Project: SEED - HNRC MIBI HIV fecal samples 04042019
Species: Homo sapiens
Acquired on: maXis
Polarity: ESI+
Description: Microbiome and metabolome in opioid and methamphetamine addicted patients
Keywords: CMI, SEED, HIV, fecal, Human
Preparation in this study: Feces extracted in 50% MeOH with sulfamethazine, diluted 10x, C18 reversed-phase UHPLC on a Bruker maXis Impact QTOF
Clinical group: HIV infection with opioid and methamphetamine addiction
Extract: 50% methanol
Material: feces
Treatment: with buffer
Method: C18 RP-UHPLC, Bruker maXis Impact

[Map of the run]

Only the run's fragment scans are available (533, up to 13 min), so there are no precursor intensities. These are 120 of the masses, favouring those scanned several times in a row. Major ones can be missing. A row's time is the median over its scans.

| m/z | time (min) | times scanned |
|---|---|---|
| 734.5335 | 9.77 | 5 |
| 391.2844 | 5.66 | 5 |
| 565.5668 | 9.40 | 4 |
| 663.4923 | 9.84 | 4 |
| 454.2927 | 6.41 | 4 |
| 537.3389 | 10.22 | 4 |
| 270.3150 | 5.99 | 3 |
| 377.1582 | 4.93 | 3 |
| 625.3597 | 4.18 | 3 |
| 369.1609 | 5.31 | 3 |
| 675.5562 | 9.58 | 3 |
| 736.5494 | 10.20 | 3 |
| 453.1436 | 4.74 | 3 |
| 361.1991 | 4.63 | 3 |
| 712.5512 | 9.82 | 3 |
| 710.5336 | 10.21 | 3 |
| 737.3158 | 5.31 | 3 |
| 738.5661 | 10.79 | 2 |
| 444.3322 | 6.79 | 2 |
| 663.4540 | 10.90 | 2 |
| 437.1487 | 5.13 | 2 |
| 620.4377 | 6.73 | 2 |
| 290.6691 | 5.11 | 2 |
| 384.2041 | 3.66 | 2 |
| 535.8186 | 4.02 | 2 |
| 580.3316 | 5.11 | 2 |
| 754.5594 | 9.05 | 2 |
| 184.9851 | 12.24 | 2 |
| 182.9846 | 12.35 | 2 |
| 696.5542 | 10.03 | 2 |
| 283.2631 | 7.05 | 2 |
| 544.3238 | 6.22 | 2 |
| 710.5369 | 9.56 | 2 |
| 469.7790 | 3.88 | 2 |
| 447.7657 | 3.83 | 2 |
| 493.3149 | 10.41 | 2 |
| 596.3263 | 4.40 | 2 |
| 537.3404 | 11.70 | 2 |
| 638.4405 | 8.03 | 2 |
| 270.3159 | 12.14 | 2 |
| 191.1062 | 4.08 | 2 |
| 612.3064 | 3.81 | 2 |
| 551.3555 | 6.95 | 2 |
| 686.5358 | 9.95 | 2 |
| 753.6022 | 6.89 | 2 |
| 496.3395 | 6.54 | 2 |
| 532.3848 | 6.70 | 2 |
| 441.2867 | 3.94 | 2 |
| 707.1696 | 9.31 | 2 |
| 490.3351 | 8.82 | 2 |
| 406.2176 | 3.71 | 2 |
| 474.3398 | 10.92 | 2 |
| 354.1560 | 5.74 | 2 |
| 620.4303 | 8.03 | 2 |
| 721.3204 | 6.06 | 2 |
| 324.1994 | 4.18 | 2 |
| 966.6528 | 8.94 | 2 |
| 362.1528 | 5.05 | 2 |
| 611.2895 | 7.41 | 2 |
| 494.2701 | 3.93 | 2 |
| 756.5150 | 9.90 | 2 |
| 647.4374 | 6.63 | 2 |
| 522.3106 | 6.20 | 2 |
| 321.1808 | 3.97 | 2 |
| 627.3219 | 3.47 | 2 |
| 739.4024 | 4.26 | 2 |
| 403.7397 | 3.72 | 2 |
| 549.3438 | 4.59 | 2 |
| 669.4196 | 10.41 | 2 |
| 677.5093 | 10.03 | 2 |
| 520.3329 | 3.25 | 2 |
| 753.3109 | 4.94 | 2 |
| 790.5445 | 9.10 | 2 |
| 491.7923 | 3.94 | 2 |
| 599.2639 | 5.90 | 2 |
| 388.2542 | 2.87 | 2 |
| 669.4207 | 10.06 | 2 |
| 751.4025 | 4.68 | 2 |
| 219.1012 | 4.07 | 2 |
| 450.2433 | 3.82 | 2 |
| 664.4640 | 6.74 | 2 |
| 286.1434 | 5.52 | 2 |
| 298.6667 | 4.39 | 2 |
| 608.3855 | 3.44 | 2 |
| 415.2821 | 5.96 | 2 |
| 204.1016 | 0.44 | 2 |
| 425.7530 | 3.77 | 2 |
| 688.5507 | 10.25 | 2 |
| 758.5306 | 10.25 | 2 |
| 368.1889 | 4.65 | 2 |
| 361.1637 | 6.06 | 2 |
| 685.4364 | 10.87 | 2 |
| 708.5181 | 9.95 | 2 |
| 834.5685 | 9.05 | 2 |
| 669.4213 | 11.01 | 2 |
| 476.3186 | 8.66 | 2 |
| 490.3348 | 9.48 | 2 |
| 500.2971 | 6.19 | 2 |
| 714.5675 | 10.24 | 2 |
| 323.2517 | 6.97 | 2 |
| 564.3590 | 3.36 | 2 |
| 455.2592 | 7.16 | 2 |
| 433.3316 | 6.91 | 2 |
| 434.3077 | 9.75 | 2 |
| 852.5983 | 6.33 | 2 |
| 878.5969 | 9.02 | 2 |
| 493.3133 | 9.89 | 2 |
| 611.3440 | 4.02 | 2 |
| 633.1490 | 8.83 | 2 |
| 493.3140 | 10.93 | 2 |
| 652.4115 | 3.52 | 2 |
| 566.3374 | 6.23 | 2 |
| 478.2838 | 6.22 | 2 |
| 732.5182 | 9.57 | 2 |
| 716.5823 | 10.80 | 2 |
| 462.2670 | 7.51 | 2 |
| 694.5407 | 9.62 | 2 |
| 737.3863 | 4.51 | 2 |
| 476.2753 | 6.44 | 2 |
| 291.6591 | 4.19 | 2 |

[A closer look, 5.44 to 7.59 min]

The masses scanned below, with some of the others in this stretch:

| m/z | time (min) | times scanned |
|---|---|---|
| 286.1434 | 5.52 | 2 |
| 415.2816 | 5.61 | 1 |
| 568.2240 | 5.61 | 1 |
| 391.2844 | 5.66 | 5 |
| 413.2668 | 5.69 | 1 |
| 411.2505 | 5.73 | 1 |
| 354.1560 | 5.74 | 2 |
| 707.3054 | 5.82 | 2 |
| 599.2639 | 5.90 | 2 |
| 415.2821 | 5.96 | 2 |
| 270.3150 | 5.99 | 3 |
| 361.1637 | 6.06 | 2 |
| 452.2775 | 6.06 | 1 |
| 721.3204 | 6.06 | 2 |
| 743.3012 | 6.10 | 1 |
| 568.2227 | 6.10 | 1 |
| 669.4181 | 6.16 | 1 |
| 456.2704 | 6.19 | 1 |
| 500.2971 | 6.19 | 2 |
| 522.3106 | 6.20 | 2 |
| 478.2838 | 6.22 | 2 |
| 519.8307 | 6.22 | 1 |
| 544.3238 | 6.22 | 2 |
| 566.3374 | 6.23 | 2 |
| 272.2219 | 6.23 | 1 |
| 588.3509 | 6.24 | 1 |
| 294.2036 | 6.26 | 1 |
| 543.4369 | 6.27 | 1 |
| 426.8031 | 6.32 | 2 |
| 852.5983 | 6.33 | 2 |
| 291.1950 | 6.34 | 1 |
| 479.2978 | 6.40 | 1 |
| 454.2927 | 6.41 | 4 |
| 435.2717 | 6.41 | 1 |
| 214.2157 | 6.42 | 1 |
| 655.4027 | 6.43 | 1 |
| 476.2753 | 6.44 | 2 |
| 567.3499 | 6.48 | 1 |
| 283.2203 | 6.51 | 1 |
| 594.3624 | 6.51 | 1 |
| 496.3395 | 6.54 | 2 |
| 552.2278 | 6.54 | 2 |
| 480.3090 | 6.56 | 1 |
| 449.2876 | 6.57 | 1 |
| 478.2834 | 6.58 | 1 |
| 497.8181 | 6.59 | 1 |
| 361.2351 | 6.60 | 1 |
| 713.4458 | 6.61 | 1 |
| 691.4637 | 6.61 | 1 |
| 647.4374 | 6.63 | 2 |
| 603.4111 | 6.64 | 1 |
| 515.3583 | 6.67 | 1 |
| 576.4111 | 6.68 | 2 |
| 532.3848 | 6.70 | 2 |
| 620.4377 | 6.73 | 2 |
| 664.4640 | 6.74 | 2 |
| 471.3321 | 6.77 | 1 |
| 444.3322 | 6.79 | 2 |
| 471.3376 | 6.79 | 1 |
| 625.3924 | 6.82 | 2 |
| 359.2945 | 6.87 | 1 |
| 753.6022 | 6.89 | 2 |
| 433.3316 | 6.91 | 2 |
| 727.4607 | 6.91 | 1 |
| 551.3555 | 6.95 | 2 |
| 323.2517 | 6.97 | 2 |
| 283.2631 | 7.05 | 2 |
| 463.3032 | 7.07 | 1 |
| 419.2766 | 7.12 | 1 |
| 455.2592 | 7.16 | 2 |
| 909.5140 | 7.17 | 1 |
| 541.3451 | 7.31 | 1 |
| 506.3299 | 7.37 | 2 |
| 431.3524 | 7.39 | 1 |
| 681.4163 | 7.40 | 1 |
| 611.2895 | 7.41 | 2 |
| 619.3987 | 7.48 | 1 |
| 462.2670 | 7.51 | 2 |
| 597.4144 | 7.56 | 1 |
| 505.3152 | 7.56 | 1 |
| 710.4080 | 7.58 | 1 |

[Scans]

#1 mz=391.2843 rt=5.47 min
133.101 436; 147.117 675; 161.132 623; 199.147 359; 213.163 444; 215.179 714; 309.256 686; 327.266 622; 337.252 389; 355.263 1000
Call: 12-Ketolithocholic acid, C24H38O4, [M+H]+, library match (level 2). SMILES CC(CCC(=O)O)C1CCC2C3CCC4CC(O)CCC4(C)C3CC(=O)C12C. Class: Lipids and lipid-like molecules / Steroids and steroid derivatives.
Peak assignments: 355.263 C24H35O2+ loss of 2 H2O; 337.252 C24H33O+ loss of 3 H2O; 309.256 C23H33+; 215.179 C16H23+; 213.163 C16H21+; 199.147 C15H19+; 161.132 C12H17+; 147.117 C11H15+; 133.101 C10H13+

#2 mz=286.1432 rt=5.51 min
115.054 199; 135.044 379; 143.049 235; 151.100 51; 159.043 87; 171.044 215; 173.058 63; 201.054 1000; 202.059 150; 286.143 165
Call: [M+H]+, C17H19NO3, N1(C(=O)C=CC=Cc2ccc3c(c2)OCO3)CCCCC1, Piperine [level 2] Stereochemistry is not determined. Class: Alkaloids and derivatives.
Peak assignments: 286.143 C17H20NO3+ precursor; 201.054 C12H9O3+ (*C(=O)C=CC=Cc1ccc2c(c1)OCO2); 171.044 C11H7O2+; 159.043 C10H7O2+; 143.049 C10H7O+; 135.044 C8H7O2+; 115.054 C9H7+

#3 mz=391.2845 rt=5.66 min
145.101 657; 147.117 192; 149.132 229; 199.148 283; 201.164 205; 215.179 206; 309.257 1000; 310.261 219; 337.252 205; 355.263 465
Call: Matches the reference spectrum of 12-Ketolithocholic acid. Formula C24H38O4, ion [M+H]+, structure C12CCC3C(CC(=O)C4(C)C(C(C)CCC(=O)O)CCC34)C1(C)CCC(O)C2. Isomers are not excluded. Class: Steroids and steroid derivatives.
Peak assignments: 355.263 C24H35O2+ loss of 2 H2O; 337.252 C24H33O+ loss of 3 H2O; 309.257 C23H33+; 215.179 C16H23+; 201.164 C15H21+; 199.148 C15H19+; 149.132 C11H17+; 147.117 C11H15+; 145.101 C11H13+

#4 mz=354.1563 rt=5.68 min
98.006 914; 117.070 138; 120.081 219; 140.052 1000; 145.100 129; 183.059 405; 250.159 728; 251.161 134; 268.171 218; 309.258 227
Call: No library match. Formula: undetermined. Fragments with one fitting formula: 120.081 C8H10N+, 117.070 C9H9+.

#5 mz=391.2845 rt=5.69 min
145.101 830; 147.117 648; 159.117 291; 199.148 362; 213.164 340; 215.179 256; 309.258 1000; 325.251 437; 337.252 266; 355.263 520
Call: Tentatively 12-Ketolithocholic acid, CC(CCC(=O)O)C1CCC2C3CCC4CC(O)CCC4(C)C3CC(=O)C12C (C24H38O4, [M+H]+). (p = 0.54). Class: Steroids and steroid derivatives.
Candidates for C24H38O4 [M+H]+, with the chance of each: 12-Ketolithocholic acid, CC(CCC(=O)O)C1CCC2C3CCC4CC(O)CCC4(C)C3CC(=O)C12C 0.54; CC(CC(O)C(=O)O)C1CCC2C3CCC4CCCCC4(C)C3CC(=O)C12C 0.05; 7beta-Hydroxy-12-oxo-5beta-cholan-24-oic Acid, CC(CCC(=O)O)C1CCC2C3C(O)CC4CCCCC4(C)C3CC(=O)C12C 0.04; other 0.37
Peak assignments: 355.263 C24H35O2+ loss of 2 H2O; 337.252 C24H33O+ loss of 3 H2O; 215.179 C16H23+; 213.164 C16H21+; 199.148 C15H19+; 159.117 C12H15+; 147.117 C11H15+; 145.101 C11H13+

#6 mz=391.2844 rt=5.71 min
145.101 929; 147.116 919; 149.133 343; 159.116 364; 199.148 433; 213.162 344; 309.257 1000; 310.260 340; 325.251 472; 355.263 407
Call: Tentative: 12-Ketolithocholic acid (C24H38O4, [M+H]+), CC(CCC(=O)O)C1CCC2C3CCC4CC(O)CCC4(C)C3CC(=O)C12C, or a close isomer. (Lipids and lipid-like molecules > Steroids and steroid derivatives).
Peak assignments: 355.263 C24H35O2+ loss of 2 H2O; 309.257 C23H33+; 213.162 C16H21+; 199.148 C15H19+; 159.116 C12H15+; 149.133 C11H17+; 147.116 C11H15+; 145.101 C11H13+

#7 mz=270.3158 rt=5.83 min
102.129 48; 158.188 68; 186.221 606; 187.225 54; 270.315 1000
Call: The ion is C18H40N+. (p = 1.00). Class: Organonitrogen compounds.
Peak assignments: 270.315 C18H40N+ precursor; 186.221 C12H28N+ loss of C6H12

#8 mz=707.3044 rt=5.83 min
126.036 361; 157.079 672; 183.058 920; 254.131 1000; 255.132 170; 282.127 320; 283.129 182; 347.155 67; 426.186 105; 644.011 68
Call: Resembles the [M+H]+ spectrum of Ritonavir (CC(C)c1nc(CN(C)C(=O)NC(C(=O)NC(Cc2ccccc2)CC(O)C(Cc2ccccc2)NC(=O)OCc2cncs2)C(C)C)cs1, m/z 721.3200); the precursor differs by -CH2. (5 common, 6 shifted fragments) Formula C36H46N6O5S2, [M+H]+. Likely change: one CH2 fewer (demethylated form or lower homolog). The formula is firmer than the structure.
Peak assignments: 254.131 C12H20N3OS+; 183.058 C8H11N2OS+; 157.079 C7H13N2S+; 126.036 C6H8NS+

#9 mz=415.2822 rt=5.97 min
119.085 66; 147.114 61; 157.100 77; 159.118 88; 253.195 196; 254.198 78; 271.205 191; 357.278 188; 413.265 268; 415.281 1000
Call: C24H40NaO4+; most likely C24H40O4 as [M+Na]+. No structure assigned.

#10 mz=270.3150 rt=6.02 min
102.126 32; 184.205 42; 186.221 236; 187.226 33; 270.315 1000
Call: Ion formula probably C18H40N+. A better scan would help confirm this. (p = 0.89).
Peak assignments: 270.315 C18H40N+ precursor; 186.221 C12H28N+ loss of C6H12; 184.205 C12H26N+ loss of C6H14

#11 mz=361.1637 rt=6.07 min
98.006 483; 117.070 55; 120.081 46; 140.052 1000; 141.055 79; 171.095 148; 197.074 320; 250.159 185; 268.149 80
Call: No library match. Candidate ion formulas, none certain: C12H29N2O8S+ 0.10. Fragments with one fitting formula: 117.070 C9H9+.

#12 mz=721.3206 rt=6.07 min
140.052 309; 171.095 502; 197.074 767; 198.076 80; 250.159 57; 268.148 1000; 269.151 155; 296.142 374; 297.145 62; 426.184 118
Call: Putatively Ritonavir (C37H48N6O5S2, [M+H]+): CC(C)c1nc(CN(C)C(=O)NC(C(=O)NC(Cc2ccccc2)CC(O)C(Cc2ccccc2)NC(=O)OCc2cncs2)C(C)C)cs1. Belongs to Carboxylic acids and derivatives.
Peak assignments: 268.148 C13H22N3OS+ (*C(NC(=O)N(C)Cc1csc(C(C)C)n1)C(C)C); 197.074 C9H13N2OS+ (*C(=O)N(C)Cc1csc(C(C)C)n1); 171.095 C8H15N2S+ (*N(C)Cc1csc(C(C)C)n1); 140.052 C7H10NS+ (*Cc1csc(C(C)C)n1)

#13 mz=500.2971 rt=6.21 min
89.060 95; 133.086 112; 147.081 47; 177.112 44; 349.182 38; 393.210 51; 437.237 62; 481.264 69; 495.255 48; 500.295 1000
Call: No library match. Formula: undetermined. Fragments with one fitting formula: 133.086 C6H13O3+, 89.060 C4H9O2+.

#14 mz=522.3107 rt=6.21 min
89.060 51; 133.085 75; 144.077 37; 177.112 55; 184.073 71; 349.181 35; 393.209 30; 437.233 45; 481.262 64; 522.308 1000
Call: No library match. Formula: undetermined. Fragments with one fitting formula: 144.077 C5H10N3O2+, 133.085 C6H13O3+, 89.060 C4H9O2+.

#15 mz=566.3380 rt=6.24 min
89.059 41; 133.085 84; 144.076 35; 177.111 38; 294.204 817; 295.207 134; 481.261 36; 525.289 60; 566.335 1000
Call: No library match. Formula: undetermined. Fragments with one fitting formula: 133.085 C6H13O3+, 89.059 C4H9O2+.

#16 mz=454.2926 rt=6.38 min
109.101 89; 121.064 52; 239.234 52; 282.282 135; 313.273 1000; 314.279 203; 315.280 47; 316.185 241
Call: [M+H]+ of LPE 16:0, C21H44NO7P (rule-based lipid annotation).
Peak assignments: 313.273 C19H37O3+; 121.064 C8H9O+; 109.101 C8H13+

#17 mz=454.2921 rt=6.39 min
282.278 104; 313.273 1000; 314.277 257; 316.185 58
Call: [M+H]+ of LPE 16:0, C21H44NO7P (rule-based lipid annotation).
Peak assignments: 313.273 C19H37O3+; 282.278 C18H36NO+

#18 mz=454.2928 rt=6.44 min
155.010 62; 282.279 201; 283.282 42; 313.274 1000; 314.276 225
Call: Level 3: LPE 16:0 | C21H44NO7P | [M+H]+. The spectrum gives chain length, not branching or attachment site.
Peak assignments: 282.279 C18H36NO+; 155.010 C3H8O5P+

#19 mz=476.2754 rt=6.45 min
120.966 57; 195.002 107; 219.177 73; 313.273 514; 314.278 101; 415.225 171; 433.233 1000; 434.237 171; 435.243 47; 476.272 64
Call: Comes out with scan 16, and together they fit one molecule, C21H44NO7P, as [M+H]+ there and [M+Na]+ here. [M+Na]+ of LPE 16:0, C21H44NO7P; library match, given at the level the spectrum supports. The spectrum gives chain length, not branching or attachment site. Belongs to lysophosphatidylethanolamine.
Peak assignments: 476.272 C21H44NNaO7P+ precursor; 313.273 C19H37O3+; 195.002 C3H9NaO6P+

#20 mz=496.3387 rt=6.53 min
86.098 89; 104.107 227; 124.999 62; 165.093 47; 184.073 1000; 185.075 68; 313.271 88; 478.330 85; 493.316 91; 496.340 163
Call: [M+H]+ of LPC 16:0, C24H50NO7P (rule-based lipid annotation).
Peak assignments: 496.340 C24H51NO7P+ precursor; 478.330 C24H49NO6P+ loss of H2O; 184.073 C5H15NO4P+; 124.999 C2H6O4P+; 104.107 C5H14NO+

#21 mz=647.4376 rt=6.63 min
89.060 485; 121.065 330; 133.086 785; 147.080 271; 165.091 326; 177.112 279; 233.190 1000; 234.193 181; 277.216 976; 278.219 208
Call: C34H63O11+; most likely C34H62O11 as [M+H]+. No structure assigned. (p = 0.94).
Candidates for C34H62O11 [M+H]+, with the chance of each: Oxtoxynol-10, CC(C)(C)CC(C)(C)c1ccc(OCCOCCOCCOCCOCCOCCOCCOCCOCCOCCO)cc1 0.45; CCCCCCCCc1ccc(OCCOCCOCCOCCOCCOCCOCCOCCOCCOCCO)cc1 0.10; CC(C)(C)CC(C)(C)c1ccccc1OCCOCCOCCOCCOCCOCCOCCOCCOCCOCCO 0.04; other 0.41
Peak assignments: 277.216 C18H29O2+; 233.190 C16H25O+; 177.112 C8H17O4+; 165.091 C10H13O2+; 147.080 C10H11O+; 133.086 C6H13O3+; 121.065 C8H9O+; 89.060 C4H9O2+

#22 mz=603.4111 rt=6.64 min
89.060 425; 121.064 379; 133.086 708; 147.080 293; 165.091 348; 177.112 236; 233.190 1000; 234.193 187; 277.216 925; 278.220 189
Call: Tentatively Igepal CA, CC(C)(C)CC(C)(C)c1ccc(OCCOCCOCCOCCOCCOCCOCCOCCOCCO)cc1 (C32H58O10, [M+H]+). (p = 0.54). Class: Benzene and substituted derivatives.
Candidates for C32H58O10 [M+H]+, with the chance of each: Igepal CA, CC(C)(C)CC(C)(C)c1ccc(OCCOCCOCCOCCOCCOCCOCCOCCOCCO)cc1 0.54; other 0.46
Peak assignments: 277.216 C18H29O2+; 233.190 C16H25O+; 177.112 C8H17O4+; 165.091 C10H13O2+; 147.080 C10H11O+; 133.086 C6H13O3+; 121.064 C8H9O+; 89.060 C4H9O2+

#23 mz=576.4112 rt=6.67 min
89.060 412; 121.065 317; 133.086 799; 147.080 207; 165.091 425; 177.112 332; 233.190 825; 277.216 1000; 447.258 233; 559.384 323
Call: Tentatively Anapoe-X-114, CC(C)(C)CC(C)(C)c1ccc(OCCOCCOCCOCCOCCOCCOCCOCCO)cc1 (C30H54O9, [M+NH4]+). (p = 0.59). Class: Benzene and substituted derivatives.
Candidates for C30H54O9 [M+NH4]+, with the chance of each: Anapoe-X-114, CC(C)(C)CC(C)(C)c1ccc(OCCOCCOCCOCCOCCOCCOCCOCCO)cc1 0.59; other 0.41
Peak assignments: 559.384 C30H55O9+ loss of NH3; 447.258 C22H39O9+; 277.216 C18H29O2+; 233.190 C16H25O+; 177.112 C8H17O4+; 165.091 C10H13O2+; 147.080 C10H11O+; 133.086 C6H13O3+; 121.065 C8H9O+; 89.060 C4H9O2+

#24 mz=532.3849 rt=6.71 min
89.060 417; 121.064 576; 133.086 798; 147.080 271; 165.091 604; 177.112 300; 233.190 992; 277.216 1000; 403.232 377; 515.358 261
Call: Likely CC(C)(C)CC(C)(C)c1ccc(OCCOCCOCCOCCOCCOCCOCCO)cc1 (C28H50O8, [M+NH4]+). (p = 0.76). Class: Benzene and substituted derivatives.
Candidates for C28H50O8 [M+NH4]+, with the chance of each: CC(C)(C)CC(C)(C)c1ccc(OCCOCCOCCOCCOCCOCCOCCO)cc1 0.76; other 0.24
Peak assignments: 515.358 C28H51O8+ loss of NH3; 403.232 C20H35O8+ (*c1ccc(OCCOCCOCCOCCOCCOCCOCCO)cc1); 277.216 C18H29O2+ (*CCOCCOc1ccc(C(C)(C)CC(C)(C)C)cc1); 233.190 C16H25O+ (*CCOc1ccc(C(C)(C)CC(C)(C)C)cc1); 165.091 C10H13O2+; 147.080 C10H11O+; 121.064 C8H9O+

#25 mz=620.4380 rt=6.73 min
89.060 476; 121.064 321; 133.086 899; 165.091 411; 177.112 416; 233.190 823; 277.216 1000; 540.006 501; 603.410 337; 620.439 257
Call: Appears at about the same time as scan 22, and the two masses fit one molecule, C32H58O10, as [M+H]+ there and [M+NH4]+ here. Going by this scan only: [M+NH4]+ of C32H58O10; a weak lead is CCCCCCCCc1ccc(OCCOCCOCCOCCOCCOCCOCCOCCOCCO)cc1 or something close to it. (p = 0.52). Class: Benzene and substituted derivatives.
Peak assignments: 620.439 C32H62NO10+ precursor; 603.410 C32H59O10+ loss of NH3; 277.216 C18H29O2+; 233.190 C16H25O+; 177.112 C8H17O4+; 165.091 C10H13O2+; 133.086 C6H13O3+; 121.064 C8H9O+; 89.060 C4H9O2+

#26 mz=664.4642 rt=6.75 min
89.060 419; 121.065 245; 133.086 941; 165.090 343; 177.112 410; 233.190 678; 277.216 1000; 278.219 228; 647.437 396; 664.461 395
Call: C34H66NO11+; most likely C34H62O11 as [M+NH4]+. No structure assigned. (p = 0.95).
Candidates for C34H62O11 [M+NH4]+, with the chance of each: Oxtoxynol-10, CC(C)(C)CC(C)(C)c1ccc(OCCOCCOCCOCCOCCOCCOCCOCCOCCOCCO)cc1 0.47; CCCCCCCCc1ccc(OCCOCCOCCOCCOCCOCCOCCOCCOCCOCCO)cc1 0.09; CCCCCC(C)(C)c1ccc(OCCOCCOCCOCCOCCOCCOCCOCCOCCOCCO)cc1 0.03; other 0.41
Peak assignments: 664.461 C34H66NO11+ precursor; 277.216 C18H29O2+; 233.190 C16H25O+; 177.112 C8H17O4+; 165.090 C10H13O2+; 133.086 C6H13O3+; 121.065 C8H9O+; 89.060 C4H9O2+

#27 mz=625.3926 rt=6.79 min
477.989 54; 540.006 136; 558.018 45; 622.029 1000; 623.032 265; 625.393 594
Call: The ion is C32H58NaO10+. This ion alone may not settle the call. Some main peaks are unassigned, so the spectrum may be mixed.

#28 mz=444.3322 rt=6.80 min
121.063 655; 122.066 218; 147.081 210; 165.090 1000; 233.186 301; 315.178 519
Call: The ion is C24H46NO6+. A better scan would help confirm this.

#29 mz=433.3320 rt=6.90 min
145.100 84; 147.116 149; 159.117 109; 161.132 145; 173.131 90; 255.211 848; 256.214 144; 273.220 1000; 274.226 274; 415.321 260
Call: [M+H]+ of C27H44O4; a weak lead is Barbourgenin, CC1C2C(CC3C4CCC5CC(O)CCC5(C)C4CCC32C)OC12CCC(CO)CO2 or something close to it. (p = 0.50).
Peak assignments: 415.321 C27H43O3+ loss of H2O; 273.220 C19H29O+; 255.211 C19H27+; 173.131 C13H17+; 161.132 C12H17+; 159.117 C12H15+; 147.116 C11H15+; 145.100 C11H13+

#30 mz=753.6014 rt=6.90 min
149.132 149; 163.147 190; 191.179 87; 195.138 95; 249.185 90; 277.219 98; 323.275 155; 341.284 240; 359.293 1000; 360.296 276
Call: The ion is C48H81O6+. (p = 1.00). Class: Steroids and steroid derivatives.
Peak assignments: 359.293 C24H39O2+; 249.185 C16H25O2+; 195.138 C12H19O2+; 191.179 C14H23+; 163.147 C12H19+; 149.132 C11H17+

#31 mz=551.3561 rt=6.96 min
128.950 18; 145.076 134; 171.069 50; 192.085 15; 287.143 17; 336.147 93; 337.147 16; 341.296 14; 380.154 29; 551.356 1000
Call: Ion formula probably C29H52NaO8+. This ion alone may not settle the call.

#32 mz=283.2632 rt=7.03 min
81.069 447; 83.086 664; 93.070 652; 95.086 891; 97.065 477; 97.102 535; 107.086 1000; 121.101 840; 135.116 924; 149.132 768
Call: C18H35O2+; most likely C18H34O2 as [M+H]+. No structure assigned. (p = 0.86). Class: Fatty Acyls.
Peak assignments: 149.132 C11H17+; 135.116 C10H15+; 121.101 C9H13+; 107.086 C8H11+; 97.102 C7H13+; 97.065 C6H9O+; 95.086 C7H11+; 93.070 C7H9+; 83.086 C6H11+; 81.069 C6H9+

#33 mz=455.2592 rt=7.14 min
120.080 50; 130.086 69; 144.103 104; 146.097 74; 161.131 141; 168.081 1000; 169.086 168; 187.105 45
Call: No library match. Formula: undetermined. Fragments with one fitting formula: 168.081 C12H10N+, 130.086 C6H12NO2+.

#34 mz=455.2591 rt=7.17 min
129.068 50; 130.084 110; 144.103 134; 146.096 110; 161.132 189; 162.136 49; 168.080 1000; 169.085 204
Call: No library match. Formula: undetermined. Fragments with one fitting formula: 161.132 C12H17+, 146.096 C10H12N+.

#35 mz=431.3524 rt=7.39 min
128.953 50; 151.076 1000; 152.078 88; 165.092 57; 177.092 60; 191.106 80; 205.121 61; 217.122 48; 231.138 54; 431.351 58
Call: C28H47O3+; most likely C28H46O3 as [M+H]+. No structure assigned. (p = 0.83). Class: Prenol lipids.
Candidates for C28H46O3 [M+H]+, with the chance of each: Cc1c(O)cc2c(c1C)OC(C)(C(=O)CCC(C)CCCC(C)CCCC(C)C)CC2 (in silico) 0.08; Cc1c(O)cc2c(c1C)OC(C)(CCCC(C)CCCC(C)CCCC(C)C)CC2=O 0.04; other 0.88
Peak assignments: 431.351 C28H47O3+ precursor; 231.138 C15H19O2+; 217.122 C14H17O2+; 191.106 C12H15O2+; 151.076 C9H11O2+

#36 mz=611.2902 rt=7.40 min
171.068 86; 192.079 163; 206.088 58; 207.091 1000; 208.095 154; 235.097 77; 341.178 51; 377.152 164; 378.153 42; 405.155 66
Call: C35H40ClN6O2+; most likely C35H39ClN6O2 as [M+H]+. No structure assigned. (p = 0.75). Class: Benzene and substituted derivatives.
Peak assignments: 341.178 C21H26ClN2+; 235.097 C14H11N4+; 207.091 C14H11N2+; 171.068 C8H12ClN2+

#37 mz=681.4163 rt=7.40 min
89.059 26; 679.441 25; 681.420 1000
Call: C35H62NaO11+; most likely C35H62O11 as [M+Na]+. No structure assigned. This ion alone may not settle the call. (p = 0.90).
Peak assignments: 681.420 C35H62NaO11+ precursor; 89.059 C4H9O2+

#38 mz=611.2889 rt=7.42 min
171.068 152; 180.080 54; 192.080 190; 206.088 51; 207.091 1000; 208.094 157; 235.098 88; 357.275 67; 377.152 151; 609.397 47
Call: C35H40ClN6O2+; most likely C35H39ClN6O2 as [M+H]+. No structure assigned. (p = 0.75). Class: Benzene and substituted derivatives.
Peak assignments: 357.275 C20H33N6+; 235.098 C14H11N4+; 207.091 C14H11N2+; 192.080 C14H10N+; 180.080 C13H10N+; 171.068 C8H12ClN2+

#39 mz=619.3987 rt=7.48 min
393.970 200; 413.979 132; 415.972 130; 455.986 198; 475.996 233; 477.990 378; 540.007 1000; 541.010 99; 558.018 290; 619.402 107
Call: Ion formula probably C39H55O6+. This spectrum alone may not be enough to confirm it. Some main peaks are unassigned, so the spectrum may be mixed.

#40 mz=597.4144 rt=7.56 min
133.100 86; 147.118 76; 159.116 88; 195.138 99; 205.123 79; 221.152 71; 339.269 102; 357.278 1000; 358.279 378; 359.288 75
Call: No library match. Formula: undetermined. Fragments with one fitting formula: 159.116 C12H15+.

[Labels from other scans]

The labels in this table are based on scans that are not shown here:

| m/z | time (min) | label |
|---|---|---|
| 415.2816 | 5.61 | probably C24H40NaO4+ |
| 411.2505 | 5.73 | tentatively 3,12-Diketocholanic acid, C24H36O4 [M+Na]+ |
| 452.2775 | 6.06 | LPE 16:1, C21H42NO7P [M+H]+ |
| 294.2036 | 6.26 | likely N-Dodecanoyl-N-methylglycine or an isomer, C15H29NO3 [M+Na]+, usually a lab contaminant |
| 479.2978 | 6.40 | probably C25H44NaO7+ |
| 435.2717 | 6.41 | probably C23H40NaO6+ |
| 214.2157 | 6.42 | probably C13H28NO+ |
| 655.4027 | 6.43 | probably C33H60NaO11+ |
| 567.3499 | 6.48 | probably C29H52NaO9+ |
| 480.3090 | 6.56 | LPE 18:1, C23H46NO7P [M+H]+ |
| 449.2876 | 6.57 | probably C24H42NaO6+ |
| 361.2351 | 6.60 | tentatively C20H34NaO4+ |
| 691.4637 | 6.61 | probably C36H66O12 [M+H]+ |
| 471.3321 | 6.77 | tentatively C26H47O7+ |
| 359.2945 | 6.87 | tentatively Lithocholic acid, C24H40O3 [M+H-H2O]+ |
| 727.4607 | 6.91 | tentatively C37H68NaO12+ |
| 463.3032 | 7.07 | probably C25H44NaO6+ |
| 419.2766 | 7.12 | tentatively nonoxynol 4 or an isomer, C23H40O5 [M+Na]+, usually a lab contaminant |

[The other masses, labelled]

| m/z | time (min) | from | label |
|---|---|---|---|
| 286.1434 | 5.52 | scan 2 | putatively Piperine, C17H19NO3 [M+H]+ |
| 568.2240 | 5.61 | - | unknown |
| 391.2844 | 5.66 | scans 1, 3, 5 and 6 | putatively 12-Ketolithocholic acid, C24H38O4 [M+H]+ |
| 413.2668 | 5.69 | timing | probably [M+Na]+ of the molecule that gives 391.2844 (putatively 12-Ketolithocholic acid) |
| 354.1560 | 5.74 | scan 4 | unknown |
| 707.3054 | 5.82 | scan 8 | probably C36H46N6O5S2 [M+H]+ |
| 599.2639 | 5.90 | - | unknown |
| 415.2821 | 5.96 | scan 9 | probably C24H40O4 [M+Na]+ |
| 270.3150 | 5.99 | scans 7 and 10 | C18H40N+ |
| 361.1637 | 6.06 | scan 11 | unknown |
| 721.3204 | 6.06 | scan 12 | putatively Ritonavir, C37H48N6O5S2 [M+H]+ |
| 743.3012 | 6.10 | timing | probably [M+Na]+ of the molecule that gives 721.3204 (putatively Ritonavir) |
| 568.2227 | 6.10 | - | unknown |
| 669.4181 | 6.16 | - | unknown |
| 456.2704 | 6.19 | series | likely an ethoxylated polymer, in a series 44.026 Da apart in neutral mass |
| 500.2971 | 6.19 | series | likely an ethoxylated polymer, in a series 44.026 Da apart in neutral mass |
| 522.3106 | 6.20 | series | likely an ethoxylated polymer, in a series 44.026 Da apart in neutral mass |
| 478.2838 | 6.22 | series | likely an ethoxylated polymer, in a series 44.026 Da apart in neutral mass |
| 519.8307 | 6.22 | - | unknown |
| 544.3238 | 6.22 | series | likely an ethoxylated polymer, in a series 44.026 Da apart in neutral mass |
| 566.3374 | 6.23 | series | likely an ethoxylated polymer, in a series 44.026 Da apart in neutral mass |
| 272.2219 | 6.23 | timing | probably [M+H]+ of the molecule that gives 294.2036 (likely N-Dodecanoyl-N-methylglycine or an isomer), usually a lab contaminant |
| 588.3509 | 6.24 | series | likely an ethoxylated polymer, in a series 44.026 Da apart in neutral mass |
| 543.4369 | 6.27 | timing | probably [2M+H]+ of the molecule that gives 294.2036 (likely N-Dodecanoyl-N-methylglycine or an isomer), usually a lab contaminant |
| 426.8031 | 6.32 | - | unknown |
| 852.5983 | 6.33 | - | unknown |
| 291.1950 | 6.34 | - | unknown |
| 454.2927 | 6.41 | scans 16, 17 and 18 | LPE 16:0, C21H44NO7P [M+H]+ |
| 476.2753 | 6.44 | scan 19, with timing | probably [M+Na]+ of the molecule that gives 454.2927 (LPE 16:0) |
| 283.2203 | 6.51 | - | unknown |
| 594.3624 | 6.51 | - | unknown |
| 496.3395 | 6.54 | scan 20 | LPC 16:0, C24H50NO7P [M+H]+ |
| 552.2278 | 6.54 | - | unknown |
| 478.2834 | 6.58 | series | likely an ethoxylated polymer, in a series 44.026 Da apart in neutral mass |
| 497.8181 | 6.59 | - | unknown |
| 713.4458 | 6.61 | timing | probably [M+Na]+ of the molecule that gives 691.4637 (C36H66O12) |
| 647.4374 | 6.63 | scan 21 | probably C34H62O11 [M+H]+ |
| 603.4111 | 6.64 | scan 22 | tentatively Igepal CA, C32H58O10 [M+H]+, usually a lab contaminant |
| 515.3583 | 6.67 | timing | probably [M+H]+ of the molecule that gives 532.3848 (C28H50O8), usually a lab contaminant |
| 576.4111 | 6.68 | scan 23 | tentatively Anapoe-X-114, C30H54O9 [M+NH4]+, usually a lab contaminant |
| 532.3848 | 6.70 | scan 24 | likely CC(C)(C)CC(C)(C)c1ccc(OCCOCCOCCOCCOCCOCCOCCO)cc1, C28H50O8 [M+NH4]+, usually a lab contaminant |
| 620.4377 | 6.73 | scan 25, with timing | tentatively CCCCCCCCc1ccc(OCCOCCOCCOCCOCCOCCOCCOCCOCCO)cc1 or an isomer, C32H58O10 [M+NH4]+, usually a lab contaminant, though it may just be [M+NH4]+ of the molecule that gives 603.4111 (tentatively Igepal CA), usually a lab contaminant |
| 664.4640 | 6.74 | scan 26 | probably C34H62O11 [M+NH4]+ |
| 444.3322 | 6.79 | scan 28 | probably C24H46NO6+ |
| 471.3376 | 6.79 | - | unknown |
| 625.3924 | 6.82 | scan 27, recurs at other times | probably C32H58NaO10+ (the spectrum may be mixed) (perhaps background, or a peak's tail) |
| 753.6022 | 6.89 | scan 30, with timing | probably [2M+H]+ of the molecule that gives 359.2945 (tentatively Lithocholic acid) |
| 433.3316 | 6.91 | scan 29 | tentatively Barbourgenin or an isomer, C27H44O4 [M+H]+ |
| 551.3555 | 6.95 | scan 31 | tentatively C29H52NaO8+ |
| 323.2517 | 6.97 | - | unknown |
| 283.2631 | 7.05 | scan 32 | probably C18H34O2 [M+H]+ |
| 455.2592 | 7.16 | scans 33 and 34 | unknown |
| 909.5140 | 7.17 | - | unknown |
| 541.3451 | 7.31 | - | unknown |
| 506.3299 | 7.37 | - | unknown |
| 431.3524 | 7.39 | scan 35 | probably C28H46O3 [M+H]+ |
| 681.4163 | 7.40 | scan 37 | probably C35H62O11 [M+Na]+ |
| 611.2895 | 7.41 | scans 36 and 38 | probably C35H39ClN6O2 [M+H]+ |
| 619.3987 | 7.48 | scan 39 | tentatively C39H55O6+ (the spectrum may be mixed) |
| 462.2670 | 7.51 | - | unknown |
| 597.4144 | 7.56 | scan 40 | unknown |
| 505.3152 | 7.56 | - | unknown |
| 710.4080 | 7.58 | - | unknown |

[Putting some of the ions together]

- At 5.66 min, 2 masses probably come from one molecule, putatively 12-Ketolithocholic acid (C24H38O4): 391.2844 [M+H]+ and 413.2668 [M+Na]+.
- At 6.06 min, 2 masses probably come from one molecule, putatively Ritonavir (C37H48N6O5S2): 721.3204 [M+H]+ and 743.3012 [M+Na]+.
- At 6.26 min, 3 masses probably come from one molecule, likely N-Dodecanoyl-N-methylglycine or an isomer (C15H29NO3), usually a lab contaminant: 294.2036 [M+Na]+, 272.2219 [M+H]+ and 543.4369 [2M+H]+.
- At 6.41 min, 2 masses probably come from one molecule, LPE 16:0 (C21H44NO7P): 454.2927 [M+H]+ and 476.2753 [M+Na]+.
- At 6.61 min, 2 masses probably come from one molecule, C36H66O12: 691.4637 [M+H]+ and 713.4458 [M+Na]+.
- At 6.70 min, 2 masses probably come from one molecule, likely CC(C)(C)CC(C)(C)c1ccc(OCCOCCOCCOCCOCCOCCOCCO)cc1 (C28H50O8), usually a lab contaminant: 532.3848 [M+NH4]+ and 515.3583 [M+H]+.
- At 6.87 min, 2 masses probably come from one molecule, tentatively Lithocholic acid (C24H40O3): 359.2945 [M+H-H2O]+ and 753.6022 [2M+H]+.